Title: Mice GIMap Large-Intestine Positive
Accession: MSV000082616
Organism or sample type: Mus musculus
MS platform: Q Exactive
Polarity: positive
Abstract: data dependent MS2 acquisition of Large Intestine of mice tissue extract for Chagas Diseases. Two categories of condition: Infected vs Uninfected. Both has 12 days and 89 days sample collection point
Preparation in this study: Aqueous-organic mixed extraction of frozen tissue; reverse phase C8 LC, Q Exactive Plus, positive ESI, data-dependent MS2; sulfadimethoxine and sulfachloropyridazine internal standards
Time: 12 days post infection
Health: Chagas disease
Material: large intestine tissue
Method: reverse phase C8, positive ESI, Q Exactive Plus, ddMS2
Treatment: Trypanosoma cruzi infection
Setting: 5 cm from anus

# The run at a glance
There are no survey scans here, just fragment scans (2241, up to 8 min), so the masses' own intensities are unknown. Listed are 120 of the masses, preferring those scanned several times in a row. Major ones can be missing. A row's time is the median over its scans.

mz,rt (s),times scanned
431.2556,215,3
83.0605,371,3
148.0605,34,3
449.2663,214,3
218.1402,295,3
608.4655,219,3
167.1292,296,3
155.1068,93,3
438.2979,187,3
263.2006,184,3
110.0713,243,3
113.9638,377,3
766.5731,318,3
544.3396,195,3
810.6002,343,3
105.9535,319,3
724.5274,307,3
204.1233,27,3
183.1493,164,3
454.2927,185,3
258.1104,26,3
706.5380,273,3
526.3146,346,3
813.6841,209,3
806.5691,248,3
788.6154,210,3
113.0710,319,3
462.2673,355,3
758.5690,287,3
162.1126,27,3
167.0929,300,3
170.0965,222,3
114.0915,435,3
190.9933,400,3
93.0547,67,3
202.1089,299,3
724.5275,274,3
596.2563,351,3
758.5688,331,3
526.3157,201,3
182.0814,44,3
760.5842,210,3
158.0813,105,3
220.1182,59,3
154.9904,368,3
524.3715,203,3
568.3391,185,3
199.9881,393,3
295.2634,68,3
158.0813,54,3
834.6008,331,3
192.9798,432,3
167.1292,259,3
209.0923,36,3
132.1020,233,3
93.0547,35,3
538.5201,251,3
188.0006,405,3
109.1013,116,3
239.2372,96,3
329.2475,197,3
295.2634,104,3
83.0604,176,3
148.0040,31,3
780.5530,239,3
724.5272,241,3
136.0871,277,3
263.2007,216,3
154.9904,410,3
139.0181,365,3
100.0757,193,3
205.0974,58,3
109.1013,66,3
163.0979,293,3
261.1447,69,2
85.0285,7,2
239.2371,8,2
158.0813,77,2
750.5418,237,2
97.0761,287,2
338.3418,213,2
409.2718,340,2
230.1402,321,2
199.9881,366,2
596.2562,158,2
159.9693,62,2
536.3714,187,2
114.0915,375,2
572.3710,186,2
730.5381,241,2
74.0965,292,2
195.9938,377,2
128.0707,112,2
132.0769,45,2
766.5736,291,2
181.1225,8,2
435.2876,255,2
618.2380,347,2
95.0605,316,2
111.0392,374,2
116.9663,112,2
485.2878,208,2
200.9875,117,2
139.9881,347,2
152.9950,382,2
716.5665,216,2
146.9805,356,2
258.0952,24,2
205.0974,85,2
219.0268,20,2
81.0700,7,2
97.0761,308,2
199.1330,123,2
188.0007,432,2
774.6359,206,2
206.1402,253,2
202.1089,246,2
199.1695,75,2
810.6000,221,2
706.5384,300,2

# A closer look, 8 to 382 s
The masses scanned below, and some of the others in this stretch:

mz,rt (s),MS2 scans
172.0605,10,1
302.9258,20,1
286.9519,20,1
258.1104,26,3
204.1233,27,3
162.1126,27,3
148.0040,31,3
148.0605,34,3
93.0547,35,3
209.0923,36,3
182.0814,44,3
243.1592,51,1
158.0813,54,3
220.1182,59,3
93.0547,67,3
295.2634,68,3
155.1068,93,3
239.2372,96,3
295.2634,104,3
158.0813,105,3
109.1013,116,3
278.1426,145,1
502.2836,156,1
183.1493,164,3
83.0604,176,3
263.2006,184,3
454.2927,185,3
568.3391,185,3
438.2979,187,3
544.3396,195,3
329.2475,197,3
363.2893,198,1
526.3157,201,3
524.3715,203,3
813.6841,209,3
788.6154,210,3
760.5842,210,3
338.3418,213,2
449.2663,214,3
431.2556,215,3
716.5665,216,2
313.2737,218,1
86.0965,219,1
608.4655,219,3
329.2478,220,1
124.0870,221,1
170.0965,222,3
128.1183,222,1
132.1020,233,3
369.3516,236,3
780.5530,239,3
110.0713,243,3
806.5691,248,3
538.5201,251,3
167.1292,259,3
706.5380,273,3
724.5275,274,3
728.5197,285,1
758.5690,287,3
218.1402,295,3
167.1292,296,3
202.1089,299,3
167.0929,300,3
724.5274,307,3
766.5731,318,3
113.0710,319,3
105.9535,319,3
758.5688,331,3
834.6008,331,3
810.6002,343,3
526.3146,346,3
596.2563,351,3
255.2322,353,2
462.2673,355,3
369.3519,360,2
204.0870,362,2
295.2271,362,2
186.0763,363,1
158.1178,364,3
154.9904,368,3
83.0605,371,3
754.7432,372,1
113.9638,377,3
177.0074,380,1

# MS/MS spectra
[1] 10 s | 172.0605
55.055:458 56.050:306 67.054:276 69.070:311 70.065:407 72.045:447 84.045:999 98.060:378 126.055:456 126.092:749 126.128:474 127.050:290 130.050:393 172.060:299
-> Composition C7H10NO4+; not identified further. Confidence 1.00.
Possible structures (probability): N-acetyl-dl-glutamic acid, CC(=O)NC(CCC(=O)O)C(=O)O as [M+H-H2O]+ 24%; 2-(ethynylamino)pentanedioic acid, C#CNC(CCC(=O)O)C(=O)O as [M+H]+ 6%; CC(=O)C(=O)NC(C(=O)O)C(C)O as [M+H-H2O]+ (in silico) 4%; not listed 66%
Peak formulas, by exact mass: 55.055: C4H7+ loss of C3H3NO4; 56.050: C3H6N+ loss of C4H4O4; 67.054: C5H7+ loss of C2H3NO4; 69.070: C5H9+ loss of C2HNO4; 70.065: C4H8N+ loss of C3H2O4; 72.045: C3H6NO+ loss of C4H4O3; 84.045: C4H6NO+ loss of C3H4O3; 98.060: C5H8NO+ loss of C2H2O3; 126.055: C6H8NO2+ loss of CH2O2; 130.050: C5H8NO3+ loss of C2H2O; 172.060: C7H10NO4+ precursor

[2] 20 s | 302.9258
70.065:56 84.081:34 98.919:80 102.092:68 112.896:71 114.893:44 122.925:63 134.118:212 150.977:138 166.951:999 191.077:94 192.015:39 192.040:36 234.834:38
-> Fragments with one fitting formula: 102.092 C5H12NO+, 70.065 C4H8N+.

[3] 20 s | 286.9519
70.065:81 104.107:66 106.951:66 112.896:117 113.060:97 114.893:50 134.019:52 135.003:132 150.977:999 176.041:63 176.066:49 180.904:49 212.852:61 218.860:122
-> Likely inorganic or metal-containing ion. Confidence 0.80.

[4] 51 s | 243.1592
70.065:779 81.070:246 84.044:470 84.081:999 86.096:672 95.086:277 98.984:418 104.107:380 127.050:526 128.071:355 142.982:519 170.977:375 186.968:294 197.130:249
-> Fragments with one fitting formula: 104.107 C5H14NO+, 95.086 C7H11+, 86.096 C5H12N+, 84.081 C5H10N+, 81.070 C6H9+, 70.065 C4H8N+. Often a marker: 104.107 (choline), 86.096 (leucine or isoleucine immonium), 84.081 (lysine or pipecolate immonium); isomers are possible.

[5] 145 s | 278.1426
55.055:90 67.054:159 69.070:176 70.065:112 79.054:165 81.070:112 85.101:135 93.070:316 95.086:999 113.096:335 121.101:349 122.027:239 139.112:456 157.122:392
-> Tentative composition C12H24NO4S+. Confidence 0.51.
Possible structures for C12H23NO4S [M+H]+ (probability): S-(4-hydroxynonanal-3-yl)-cysteine, CCCCCC(O)C(CC=O)SCC(N)C(=O)O 40%; not listed 60%
Peak formulas, by exact mass: 55.055: C4H7+; 67.054: C5H7+; 69.070: C5H9+; 70.065: C4H8N+; 79.054: C6H7+; 81.070: C6H9+ loss of C6H15NO4S; 85.101: C6H13+ loss of C6H11NO4S; 93.070: C7H9+; 95.086: C7H11+ loss of C5H13NO4S; 113.096: C7H13O+ loss of C5H11NO3S; 121.101: C9H13+; 122.027: C3H8NO2S+ loss of C9H16O2; 139.112: C9H15O+ loss of C3H9NO3S; 157.122: C9H17O2+ loss of C3H7NO2S

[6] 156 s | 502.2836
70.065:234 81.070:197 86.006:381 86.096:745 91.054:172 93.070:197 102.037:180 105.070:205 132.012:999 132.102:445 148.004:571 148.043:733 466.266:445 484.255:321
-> Candidate ion formulas, none certain: C25H44NO7S+ 0.52. Assuming C25H44NO7S+: assigned product ions: 148.043 C5H10NO2S+, 132.102 C6H14NO2+, 132.012 C4H6NO2S+, 105.070 C8H9+, 102.037 C4H8NS+, 93.070 C7H9+, 91.054 C7H7+, 86.096 C5H12N+, 86.006 C3H4NS+, 81.070 C6H9+, 70.065 C4H8N+.

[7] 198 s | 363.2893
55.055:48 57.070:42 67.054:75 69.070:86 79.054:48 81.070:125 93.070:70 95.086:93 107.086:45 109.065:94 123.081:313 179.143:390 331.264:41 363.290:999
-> Tentatively methyl 11-(3,4-dimethyl-5-pentylfuran-2-yl)undec-10-enoate, CCCCCc1oc(C=CCCCCCCCCC(=O)OC)c(C)c1C or a related isomer (C23H38O3, [M+H]+). Confidence 0.56. Likely class: Fatty Acyls.
Peak formulas, by exact mass: 55.055: C4H7+; 57.070: C4H9+; 67.054: C5H7+; 69.070: C5H9+; 79.054: C6H7+; 81.070: C6H9+; 93.070: C7H9+; 95.086: C7H11+; 107.086: C8H11+; 109.065: C7H9O+; 123.081: C8H11O+; 179.143: C12H19O+ loss of C11H20O2; 331.264: C22H35O2+ loss of CH4O; 363.290: C23H39O3+ precursor

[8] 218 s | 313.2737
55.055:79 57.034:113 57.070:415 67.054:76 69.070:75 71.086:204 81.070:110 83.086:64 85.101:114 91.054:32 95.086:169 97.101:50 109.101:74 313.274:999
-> Composition C19H37O3+; not identified further. Confidence 1.00. Likely class: Glycerolipids.
Peak formulas, by exact mass: 55.055: C4H7+; 57.034: C3H5O+; 57.070: C4H9+; 67.054: C5H7+; 69.070: C5H9+; 71.086: C5H11+; 81.070: C6H9+; 83.086: C6H11+; 85.101: C6H13+; 91.054: C7H7+; 95.086: C7H11+; 97.101: C7H13+; 109.101: C8H13+; 313.274: C19H37O3+ precursor

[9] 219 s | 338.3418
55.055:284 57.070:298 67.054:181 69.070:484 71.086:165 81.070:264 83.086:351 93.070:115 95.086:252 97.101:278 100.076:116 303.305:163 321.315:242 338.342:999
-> [M+H]+ of FA 22:1 amide, C22H43NO; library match, given at the level the spectrum supports. Compound class: fatty acid amide.
Peak formulas, by exact mass: 55.055: C4H7+; 57.070: C4H9+; 67.054: C5H7+; 69.070: C5H9+; 71.086: C5H11+; 81.070: C6H9+; 83.086: C6H11+; 93.070: C7H9+; 95.086: C7H11+; 97.101: C7H13+; 100.076: C5H10NO+; 303.305: C22H39+ loss of H2O + NH3; 321.315: C22H41O+ loss of NH3; 338.342: C22H44NO+ precursor

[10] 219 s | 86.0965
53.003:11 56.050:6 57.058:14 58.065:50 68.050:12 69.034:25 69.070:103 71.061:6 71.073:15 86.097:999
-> Composition C5H12N+; not identified further. Confidence 1.00.
Peak formulas, by exact mass: 56.050: C3H6N+ loss of C2H6; 58.065: C3H8N+ loss of C2H4; 69.070: C5H9+ loss of NH3; 86.097: C5H12N+ precursor

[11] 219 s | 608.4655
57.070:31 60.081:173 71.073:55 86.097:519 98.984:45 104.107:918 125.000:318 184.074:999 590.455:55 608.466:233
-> Fragments are those of a lysophosphatidylcholine. Mass fits LPC 24:0, C32H66NO7P, as [M+H]+.
Peak formulas, by exact mass: 60.081: C3H10N+; 86.097: C5H12N+; 98.984: H4O4P+; 104.107: C5H14NO+; 125.000: C2H6O4P+; 184.074: C5H15NO4P+; 590.455: C32H65NO6P+ loss of H2O; 608.466: C32H67NO7P+ precursor

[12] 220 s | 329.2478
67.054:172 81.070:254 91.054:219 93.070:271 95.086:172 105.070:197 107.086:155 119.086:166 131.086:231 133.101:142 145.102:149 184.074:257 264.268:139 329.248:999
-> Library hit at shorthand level: FA 22:6 | C22H32O2 | [M+H]+. Belongs to fatty acid.
Peak formulas, by exact mass: 67.054: C5H7+; 81.070: C6H9+; 91.054: C7H7+; 93.070: C7H9+; 95.086: C7H11+; 105.070: C8H9+; 107.086: C8H11+; 119.086: C9H11+; 131.086: C10H11+ loss of C12H22O2; 133.101: C10H13+ loss of C12H20O2; 145.102: C11H13+ loss of C11H20O2; 329.248: C22H33O2+ precursor

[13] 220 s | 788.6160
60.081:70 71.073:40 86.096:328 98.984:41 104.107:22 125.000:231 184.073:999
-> Level 3: PC 36:1 | C44H86NO8P | [M+H]+.
Peak formulas, by exact mass: 60.081: C3H10N+; 86.096: C5H12N+; 98.984: H4O4P+; 125.000: C2H6O4P+; 184.073: C5H15NO4P+

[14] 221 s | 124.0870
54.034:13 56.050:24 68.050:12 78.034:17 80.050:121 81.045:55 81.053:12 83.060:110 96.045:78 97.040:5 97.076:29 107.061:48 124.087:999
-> Composition C6H10N3+; not identified further. Confidence 1.00.
Peak formulas, by exact mass: 54.034: C3H4N+ loss of C3H6N2; 56.050: C3H6N+ loss of C3H4N2; 68.050: C4H6N+ loss of C2H4N2; 78.034: C5H4N+ loss of CH6N2; 80.050: C5H6N+ loss of CH4N2; 81.045: C4H5N2+ loss of C2H5N; 83.060: C4H7N2+ loss of C2H3N; 97.076: C5H9N2+ loss of HCN; 107.061: C6H7N2+ loss of NH3; 124.087: C6H10N3+ precursor

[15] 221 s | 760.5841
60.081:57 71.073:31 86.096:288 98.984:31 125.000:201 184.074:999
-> Fragments are those of a phosphatidylcholine. Mass fits PC 34:1, C42H82NO8P, as [M+H]+.
Peak formulas, by exact mass: 60.081: C3H10N+; 86.096: C5H12N+; 125.000: C2H6O4P+; 184.074: C5H15NO4P+

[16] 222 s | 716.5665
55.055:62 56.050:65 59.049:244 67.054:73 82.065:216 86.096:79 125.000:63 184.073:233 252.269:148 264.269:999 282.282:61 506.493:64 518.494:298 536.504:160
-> Likely formula C40H77NO9 ([M+H]+, ion C40H78NO9+). Confidence 0.93. Likely class: Sphingolipids.
Peak formulas, by exact mass: 55.055: C4H7+; 56.050: C3H6N+; 59.049: C3H7O+; 67.054: C5H7+; 82.065: C5H8N+; 86.096: C5H12N+; 252.269: C17H34N+; 264.269: C18H34N+; 506.493: C33H64NO2+; 518.494: C34H64NO2+ loss of C6H14O7; 536.504: C34H66NO3+ loss of C6H12O6

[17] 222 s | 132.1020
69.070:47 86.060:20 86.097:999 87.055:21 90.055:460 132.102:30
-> Likely formula C6H13NO2 ([M+H]+, ion C6H14NO2+). Confidence 0.98. Likely class: Carboxylic acids and derivatives.
Possible structures for C6H13NO2 [M+H]+ (probability): Leucine, CC(C)CC(N)C(=O)O 35%; Isoleucine, CCC(C)C(N)C(=O)O 6%; not listed 59%
Peak formulas, by exact mass: 69.070: C5H9+ loss of CH5NO2; 86.097: C5H12N+ loss of CH2O2; 90.055: C3H8NO2+ loss of C3H6; 132.102: C6H14NO2+ precursor

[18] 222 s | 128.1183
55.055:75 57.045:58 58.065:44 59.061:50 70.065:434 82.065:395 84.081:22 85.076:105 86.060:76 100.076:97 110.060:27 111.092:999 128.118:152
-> Likely formula C6H13N3 ([M+H]+, ion C6H14N3+). Confidence 0.90.
Possible structures for C6H13N3 [M+H]+ (probability): 2-(2-methyl-4,5-dihydroimidazol-1-yl)ethanamine, CC1=NCCN1CCN 23%; (2-methyl-1,4,5,6-tetrahydropyrimidin-6-yl)methanamine, CC1=NCCC(CN)N1 6%; 2,6-dimethyl-1,4,5,6-tetrahydropyrimidin-4-amine, CC1=NC(N)CC(C)N1 4%; not listed 67%
Peak formulas, by exact mass: 55.055: C4H7+ loss of C2H7N3; 57.045: C2H5N2+ loss of C4H9N; 58.065: C3H8N+ loss of C3H6N2; 59.061: C2H7N2+ loss of C4H7N; 70.065: C4H8N+ loss of C2H6N2; 82.065: C5H8N+ loss of CH6N2; 85.076: C4H9N2+ loss of C2H5N; 111.092: C6H11N2+ loss of NH3; 128.118: C6H14N3+ precursor

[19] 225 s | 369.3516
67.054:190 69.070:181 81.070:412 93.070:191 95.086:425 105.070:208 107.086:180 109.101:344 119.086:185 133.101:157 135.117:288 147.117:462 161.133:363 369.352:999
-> Composition C27H45+; not identified further. Confidence 1.00. Likely class: Steroids and steroid derivatives.
Peak formulas, by exact mass: 67.054: C5H7+; 69.070: C5H9+; 81.070: C6H9+; 93.070: C7H9+; 95.086: C7H11+; 105.070: C8H9+; 107.086: C8H11+; 109.101: C8H13+; 119.086: C9H11+; 133.101: C10H13+; 135.117: C10H15+; 147.117: C11H15+; 161.133: C12H17+; 369.352: C27H45+ precursor

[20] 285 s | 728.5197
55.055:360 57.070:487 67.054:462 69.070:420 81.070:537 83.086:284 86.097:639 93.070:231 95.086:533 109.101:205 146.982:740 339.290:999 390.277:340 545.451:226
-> Likely formula C38H76NO8P ([M+Na]+, ion C38H76NNaO8P+). Confidence 0.78. Likely class: Glycerophospholipids.
Peak formulas, by exact mass: 55.055: C4H7+; 57.070: C4H9+; 67.054: C5H7+; 69.070: C5H9+; 81.070: C6H9+; 83.086: C6H11+; 86.097: C5H12N+; 93.070: C7H9+; 95.086: C7H11+; 109.101: C8H13+; 146.982: C2H5NaO4P+; 339.290: C21H39O3+

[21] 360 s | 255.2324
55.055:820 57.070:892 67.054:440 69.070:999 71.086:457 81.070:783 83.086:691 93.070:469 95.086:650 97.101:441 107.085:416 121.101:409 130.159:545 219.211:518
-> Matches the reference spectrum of FA 16:1: C16H30O2, ion [M+H]+. Compound class: fatty acid.
Peak formulas, by exact mass: 55.055: C4H7+; 57.070: C4H9+ loss of C12H22O2; 67.054: C5H7+ loss of C11H24O2; 69.070: C5H9+ loss of C11H22O2; 71.086: C5H11+ loss of C11H20O2; 81.070: C6H9+ loss of C10H22O2; 83.086: C6H11+ loss of C10H20O2; 93.070: C7H9+; 95.086: C7H11+ loss of C9H20O2; 97.101: C7H13+ loss of C9H18O2; 107.085: C8H11+; 121.101: C9H13+; 219.211: C16H27+ loss of 2 H2O

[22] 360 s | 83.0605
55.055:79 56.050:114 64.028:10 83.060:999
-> Likely formula C4H6N2 ([M+H]+, ion C4H7N2+). Confidence 0.91.
Possible structures for C4H6N2 [M+H]+ (probability): Fomepizole, Cc1cn[nH]c1 14%; 4-methylimidazole, Cc1cnc[nH]1 3%; N-methylpyrazole, Cn1cccn1 3%; not listed 80%
Peak formulas, by exact mass: 56.050: C3H6N+ loss of HCN; 83.060: C4H7N2+ precursor

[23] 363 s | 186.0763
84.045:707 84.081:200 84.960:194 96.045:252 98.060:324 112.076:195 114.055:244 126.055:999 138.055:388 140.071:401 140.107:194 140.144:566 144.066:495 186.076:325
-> Composition C8H12NO4+; not identified further. Confidence 1.00.
Possible structures (probability): CC(=O)NC1C2OCC(O2)C(O)C1O as [M+H-H2O]+ 8%; N-Acetyl-D-Mannosamine, CC(=O)NC(C=O)C(O)C(O)C(O)CO as [M+H-2H2O]+ 3%; not listed 89%
Peak formulas, by exact mass: 84.045: C4H6NO+ loss of C4H6O3; 84.081: C5H10N+ loss of C3H2O4; 96.045: C5H6NO+ loss of C3H6O3; 98.060: C5H8NO+ loss of C3H4O3; 112.076: C6H10NO+ loss of C2H2O3; 114.055: C5H8NO2+ loss of C3H4O2; 126.055: C6H8NO2+ loss of C2H4O2; 138.055: C7H8NO2+ loss of CH4O2; 140.071: C7H10NO2+ loss of CH2O2; 144.066: C6H10NO3+ loss of C2H2O; 186.076: C8H12NO4+ precursor

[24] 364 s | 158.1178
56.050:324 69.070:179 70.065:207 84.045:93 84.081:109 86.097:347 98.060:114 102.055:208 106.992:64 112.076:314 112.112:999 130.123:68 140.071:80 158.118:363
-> Likely formula C8H15NO2 ([M+H]+, ion C8H16NO2+). Confidence 0.85.
Possible structures for C8H15NO2 [M+H]+ (probability): 2-(ethenylamino)-4-methylpentanoic acid, C=CNC(CC(C)C)C(=O)O 13%; 2-methyl-4-(2-methylpropyl)-1,3-oxazolidin-5-one, CC(C)CC1NC(C)OC1=O 4%; not listed 83%
Peak formulas, by exact mass: 56.050: C3H6N+ loss of C5H10O2; 69.070: C5H9+ loss of C3H7NO2; 70.065: C4H8N+ loss of C4H8O2; 84.045: C4H6NO+ loss of C4H10O; 84.081: C5H10N+ loss of C3H6O2; 86.097: C5H12N+ loss of C3H4O2; 98.060: C5H8NO+ loss of C3H8O; 102.055: C4H8NO2+ loss of C4H8; 112.076: C6H10NO+ loss of C2H6O; 112.112: C7H14N+ loss of CH2O2; 130.123: C7H16NO+ loss of CO; 158.118: C8H16NO2+ precursor

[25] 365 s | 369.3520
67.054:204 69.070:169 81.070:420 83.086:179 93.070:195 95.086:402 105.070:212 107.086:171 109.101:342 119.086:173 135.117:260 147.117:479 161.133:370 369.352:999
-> Composition C27H45+; not identified further. Confidence 1.00. Likely class: Steroids and steroid derivatives.
Peak formulas, by exact mass: 67.054: C5H7+; 69.070: C5H9+; 81.070: C6H9+; 83.086: C6H11+; 93.070: C7H9+; 95.086: C7H11+; 105.070: C8H9+; 107.086: C8H11+; 109.101: C8H13+; 119.086: C9H11+; 135.117: C10H15+; 147.117: C11H15+; 161.133: C12H17+; 369.352: C27H45+ precursor

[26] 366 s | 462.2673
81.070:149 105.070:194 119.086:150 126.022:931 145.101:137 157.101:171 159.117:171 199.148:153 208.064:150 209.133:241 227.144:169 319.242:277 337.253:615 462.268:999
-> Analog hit: Taurocholic acid | CC(CCC(=O)NCCS(=O)(=O)O)C1CCC2C3C(O)CC4CC(O)CCC4(C)C3CC(O)C12C | [M+H-2H2O]+ | delta -18.0106 | -H2O. Ion formula C26H40NO4S+.
Peak formulas, by exact mass: 81.070: C6H9+; 105.070: C8H9+; 119.086: C9H11+; 126.022: C2H8NO3S+; 145.101: C11H13+; 157.101: C12H13+; 159.117: C12H15+; 199.148: C15H19+; 208.064: C7H14NO4S+; 209.133: C16H17+; 319.242: C24H31+; 337.253: C24H33O+ loss of C2H7NO3S; 462.268: C26H40NO4S+ precursor

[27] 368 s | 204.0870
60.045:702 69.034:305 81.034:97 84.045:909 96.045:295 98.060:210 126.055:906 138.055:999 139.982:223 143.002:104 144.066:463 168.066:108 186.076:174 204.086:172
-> Composition C8H14NO5+; not identified further. Confidence 1.00.
Peak formulas, by exact mass: 60.045: C2H6NO+ loss of C6H8O4; 69.034: C4H5O+ loss of C4H9NO4; 81.034: C5H5O+ loss of C3H9NO4; 84.045: C4H6NO+ loss of C4H8O4; 96.045: C5H6NO+ loss of C3H8O4; 98.060: C5H8NO+ loss of C3H6O4; 126.055: C6H8NO2+ loss of C2H6O3; 138.055: C7H8NO2+; 144.066: C6H10NO3+ loss of C2H4O2; 168.066: C8H10NO3+ loss of 2 H2O; 186.076: C8H12NO4+ loss of H2O; 204.086: C8H14NO5+ precursor

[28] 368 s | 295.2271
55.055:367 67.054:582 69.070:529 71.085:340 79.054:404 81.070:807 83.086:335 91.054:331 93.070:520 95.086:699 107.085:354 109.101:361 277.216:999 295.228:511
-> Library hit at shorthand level: FA 18:3;O | C18H30O3 | [M+H]+. Only the carbons, unsaturation and extra oxygens of the chain are known. Class: fatty acid.
Peak formulas, by exact mass: 55.055: C4H7+; 67.054: C5H7+; 69.070: C5H9+; 71.085: C5H11+; 79.054: C6H7+; 81.070: C6H9+; 83.086: C6H11+; 91.054: C7H7+; 93.070: C7H9+; 95.086: C7H11+; 107.085: C8H11+ loss of C10H20O3; 109.101: C8H13+ loss of C10H18O3; 277.216: C18H29O2+ loss of H2O; 295.228: C18H31O3+ precursor

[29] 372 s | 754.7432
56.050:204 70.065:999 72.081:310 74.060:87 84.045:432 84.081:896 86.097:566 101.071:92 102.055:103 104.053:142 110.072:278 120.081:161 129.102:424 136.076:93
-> Candidate ion formulas, none certain: C51H96NO2+ 0.80. Fragments with one fitting formula: 136.076 C8H10NO+, 120.081 C8H10N+, 102.055 C4H8NO2+, 86.097 C5H12N+, 84.081 C5H10N+, 84.045 C4H6NO+, 74.060 C3H8NO+, 72.081 C4H10N+, 70.065 C4H8N+, 56.050 C3H6N+. Often a marker: 120.081 (phenylalanine immonium), 86.097 (leucine or isoleucine immonium), 84.081 (lysine or pipecolate immonium); isomers are possible.

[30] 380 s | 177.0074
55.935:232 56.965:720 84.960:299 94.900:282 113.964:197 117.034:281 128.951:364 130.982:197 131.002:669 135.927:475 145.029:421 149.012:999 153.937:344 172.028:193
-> Likely calcium adduct ion: CaC4H9O5+. Confidence 0.75.

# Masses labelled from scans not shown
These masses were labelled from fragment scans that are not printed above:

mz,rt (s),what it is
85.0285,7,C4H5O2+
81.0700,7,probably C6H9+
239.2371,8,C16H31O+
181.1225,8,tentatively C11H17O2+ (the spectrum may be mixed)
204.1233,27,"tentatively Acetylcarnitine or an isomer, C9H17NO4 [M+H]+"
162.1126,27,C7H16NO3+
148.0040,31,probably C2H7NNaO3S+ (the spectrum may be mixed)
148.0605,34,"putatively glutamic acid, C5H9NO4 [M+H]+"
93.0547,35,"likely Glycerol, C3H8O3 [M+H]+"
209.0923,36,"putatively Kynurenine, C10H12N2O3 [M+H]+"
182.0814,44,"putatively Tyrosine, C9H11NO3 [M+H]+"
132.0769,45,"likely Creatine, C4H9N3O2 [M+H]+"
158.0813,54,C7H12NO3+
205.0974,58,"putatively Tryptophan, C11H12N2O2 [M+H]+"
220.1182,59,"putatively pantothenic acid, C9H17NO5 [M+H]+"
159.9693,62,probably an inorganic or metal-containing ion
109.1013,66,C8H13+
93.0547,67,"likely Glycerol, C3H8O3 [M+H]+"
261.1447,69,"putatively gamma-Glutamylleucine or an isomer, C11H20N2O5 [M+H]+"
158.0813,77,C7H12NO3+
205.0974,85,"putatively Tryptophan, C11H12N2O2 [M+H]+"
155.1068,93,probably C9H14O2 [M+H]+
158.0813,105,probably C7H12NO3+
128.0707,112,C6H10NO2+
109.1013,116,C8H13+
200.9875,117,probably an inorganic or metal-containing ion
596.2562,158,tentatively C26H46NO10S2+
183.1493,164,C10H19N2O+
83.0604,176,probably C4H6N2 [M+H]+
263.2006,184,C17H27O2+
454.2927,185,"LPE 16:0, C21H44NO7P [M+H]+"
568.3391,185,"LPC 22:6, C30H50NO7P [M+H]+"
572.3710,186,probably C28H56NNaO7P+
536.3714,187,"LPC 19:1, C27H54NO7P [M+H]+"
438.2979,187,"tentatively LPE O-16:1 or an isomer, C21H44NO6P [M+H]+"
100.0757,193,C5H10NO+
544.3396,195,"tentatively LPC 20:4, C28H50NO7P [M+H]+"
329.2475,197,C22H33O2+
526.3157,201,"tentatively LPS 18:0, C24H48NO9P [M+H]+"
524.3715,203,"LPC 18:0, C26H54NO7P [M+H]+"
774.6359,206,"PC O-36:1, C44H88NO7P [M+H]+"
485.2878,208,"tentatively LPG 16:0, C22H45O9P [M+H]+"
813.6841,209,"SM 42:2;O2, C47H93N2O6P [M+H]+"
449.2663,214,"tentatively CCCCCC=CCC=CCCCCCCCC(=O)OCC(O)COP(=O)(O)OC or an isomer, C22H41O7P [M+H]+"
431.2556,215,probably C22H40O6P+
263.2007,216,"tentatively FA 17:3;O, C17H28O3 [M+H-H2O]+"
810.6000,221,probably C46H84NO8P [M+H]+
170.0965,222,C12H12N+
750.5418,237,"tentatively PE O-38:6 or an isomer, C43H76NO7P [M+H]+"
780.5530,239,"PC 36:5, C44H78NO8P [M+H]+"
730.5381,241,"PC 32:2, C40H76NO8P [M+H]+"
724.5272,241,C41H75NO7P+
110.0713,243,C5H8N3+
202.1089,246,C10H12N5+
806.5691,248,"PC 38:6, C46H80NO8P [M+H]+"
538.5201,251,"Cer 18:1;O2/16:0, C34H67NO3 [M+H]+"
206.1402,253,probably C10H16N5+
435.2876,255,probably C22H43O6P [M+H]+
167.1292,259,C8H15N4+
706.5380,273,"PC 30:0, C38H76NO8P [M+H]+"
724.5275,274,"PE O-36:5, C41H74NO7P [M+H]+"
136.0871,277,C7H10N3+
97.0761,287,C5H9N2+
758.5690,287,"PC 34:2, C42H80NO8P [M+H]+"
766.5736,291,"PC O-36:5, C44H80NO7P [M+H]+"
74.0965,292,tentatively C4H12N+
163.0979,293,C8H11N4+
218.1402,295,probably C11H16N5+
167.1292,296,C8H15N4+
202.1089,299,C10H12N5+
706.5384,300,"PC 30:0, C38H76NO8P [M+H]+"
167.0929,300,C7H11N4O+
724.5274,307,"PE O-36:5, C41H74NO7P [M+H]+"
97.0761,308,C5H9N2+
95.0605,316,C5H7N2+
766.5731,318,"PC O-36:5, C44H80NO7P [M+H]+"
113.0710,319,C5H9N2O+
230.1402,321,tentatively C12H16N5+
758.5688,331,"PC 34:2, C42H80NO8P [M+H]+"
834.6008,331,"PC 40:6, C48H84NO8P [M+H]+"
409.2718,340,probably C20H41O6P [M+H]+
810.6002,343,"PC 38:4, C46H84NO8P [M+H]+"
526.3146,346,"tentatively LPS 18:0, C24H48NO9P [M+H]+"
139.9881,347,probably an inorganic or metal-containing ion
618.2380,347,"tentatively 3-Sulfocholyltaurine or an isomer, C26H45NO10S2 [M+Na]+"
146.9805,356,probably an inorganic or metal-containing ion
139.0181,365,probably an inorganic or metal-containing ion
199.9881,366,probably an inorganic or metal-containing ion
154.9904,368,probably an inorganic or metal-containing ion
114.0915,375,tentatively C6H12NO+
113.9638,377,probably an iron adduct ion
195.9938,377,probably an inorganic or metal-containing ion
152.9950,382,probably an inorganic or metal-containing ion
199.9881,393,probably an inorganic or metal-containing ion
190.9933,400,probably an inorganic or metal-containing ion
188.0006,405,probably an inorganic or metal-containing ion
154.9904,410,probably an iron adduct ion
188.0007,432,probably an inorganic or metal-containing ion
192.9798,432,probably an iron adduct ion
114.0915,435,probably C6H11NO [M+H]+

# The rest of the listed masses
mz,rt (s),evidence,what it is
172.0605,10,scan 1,C7H10NO4+
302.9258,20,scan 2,unassigned
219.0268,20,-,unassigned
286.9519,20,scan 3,probably an inorganic or metal-containing ion
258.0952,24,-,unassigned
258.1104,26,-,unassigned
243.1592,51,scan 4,unassigned
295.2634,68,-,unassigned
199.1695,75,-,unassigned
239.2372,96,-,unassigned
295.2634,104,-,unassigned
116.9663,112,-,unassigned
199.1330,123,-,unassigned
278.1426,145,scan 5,tentatively C12H24NO4S+
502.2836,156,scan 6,unassigned
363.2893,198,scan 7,"tentatively methyl 11-(3,4-dimethyl-5-pentylfuran-2-yl)undec-10-enoate or an isomer, C23H38O3 [M+H]+"
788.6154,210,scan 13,"PC 36:1, C44H86NO8P [M+H]+"
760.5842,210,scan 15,"PC 34:1, C42H82NO8P [M+H]+"
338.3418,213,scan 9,"putatively FA 22:1 amide, C22H43NO [M+H]+, usually a lab contaminant"
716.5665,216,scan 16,probably C40H77NO9 [M+H]+
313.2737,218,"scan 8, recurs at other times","C19H37O3+ (perhaps background, or a peak's tail)"
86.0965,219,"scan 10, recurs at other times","C5H12N+ (perhaps background, or a peak's tail)"
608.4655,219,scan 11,"LPC 24:0, C32H66NO7P [M+H]+"
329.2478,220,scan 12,"putatively FA 22:6, C22H32O2 [M+H]+"
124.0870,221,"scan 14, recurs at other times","C6H10N3+ (perhaps background, or a peak's tail)"
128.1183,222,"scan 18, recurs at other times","probably C6H13N3 [M+H]+ (perhaps background, or a peak's tail)"
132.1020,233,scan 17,probably C6H13NO2 [M+H]+
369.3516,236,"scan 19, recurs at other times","C27H45+ (perhaps background, or a peak's tail)"
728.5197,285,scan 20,probably C38H76NO8P [M+Na]+
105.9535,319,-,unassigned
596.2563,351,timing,probably [M+H]+ of the molecule that gives 618.2380 (tentatively 3-Sulfocholyltaurine or an isomer)
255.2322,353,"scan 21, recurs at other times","putatively FA 16:1, C16H30O2 [M+H]+ (perhaps background, or a peak's tail)"
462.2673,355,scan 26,C26H40NO4S+
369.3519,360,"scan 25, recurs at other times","C27H45+ (perhaps background, or a peak's tail)"
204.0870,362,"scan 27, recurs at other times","C8H14NO5+ (perhaps background, or a peak's tail)"
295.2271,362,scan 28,"putatively FA 18:3;O, C18H30O3 [M+H]+"
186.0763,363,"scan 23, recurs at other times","C8H12NO4+ (perhaps background, or a peak's tail)"
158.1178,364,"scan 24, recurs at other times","probably C8H15NO2 [M+H]+ (perhaps background, or a peak's tail)"
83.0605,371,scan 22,probably C4H6N2 [M+H]+
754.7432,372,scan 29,unassigned
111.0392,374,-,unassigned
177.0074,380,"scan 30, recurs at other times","probably a calcium adduct ion (perhaps background, or a peak's tail)"

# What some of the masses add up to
- At 347 s, 2 masses probably come from one molecule, tentatively 3-Sulfocholyltaurine or an isomer (C26H45NO10S2): 618.2380 [M+Na]+ and 596.2563 [M+H]+.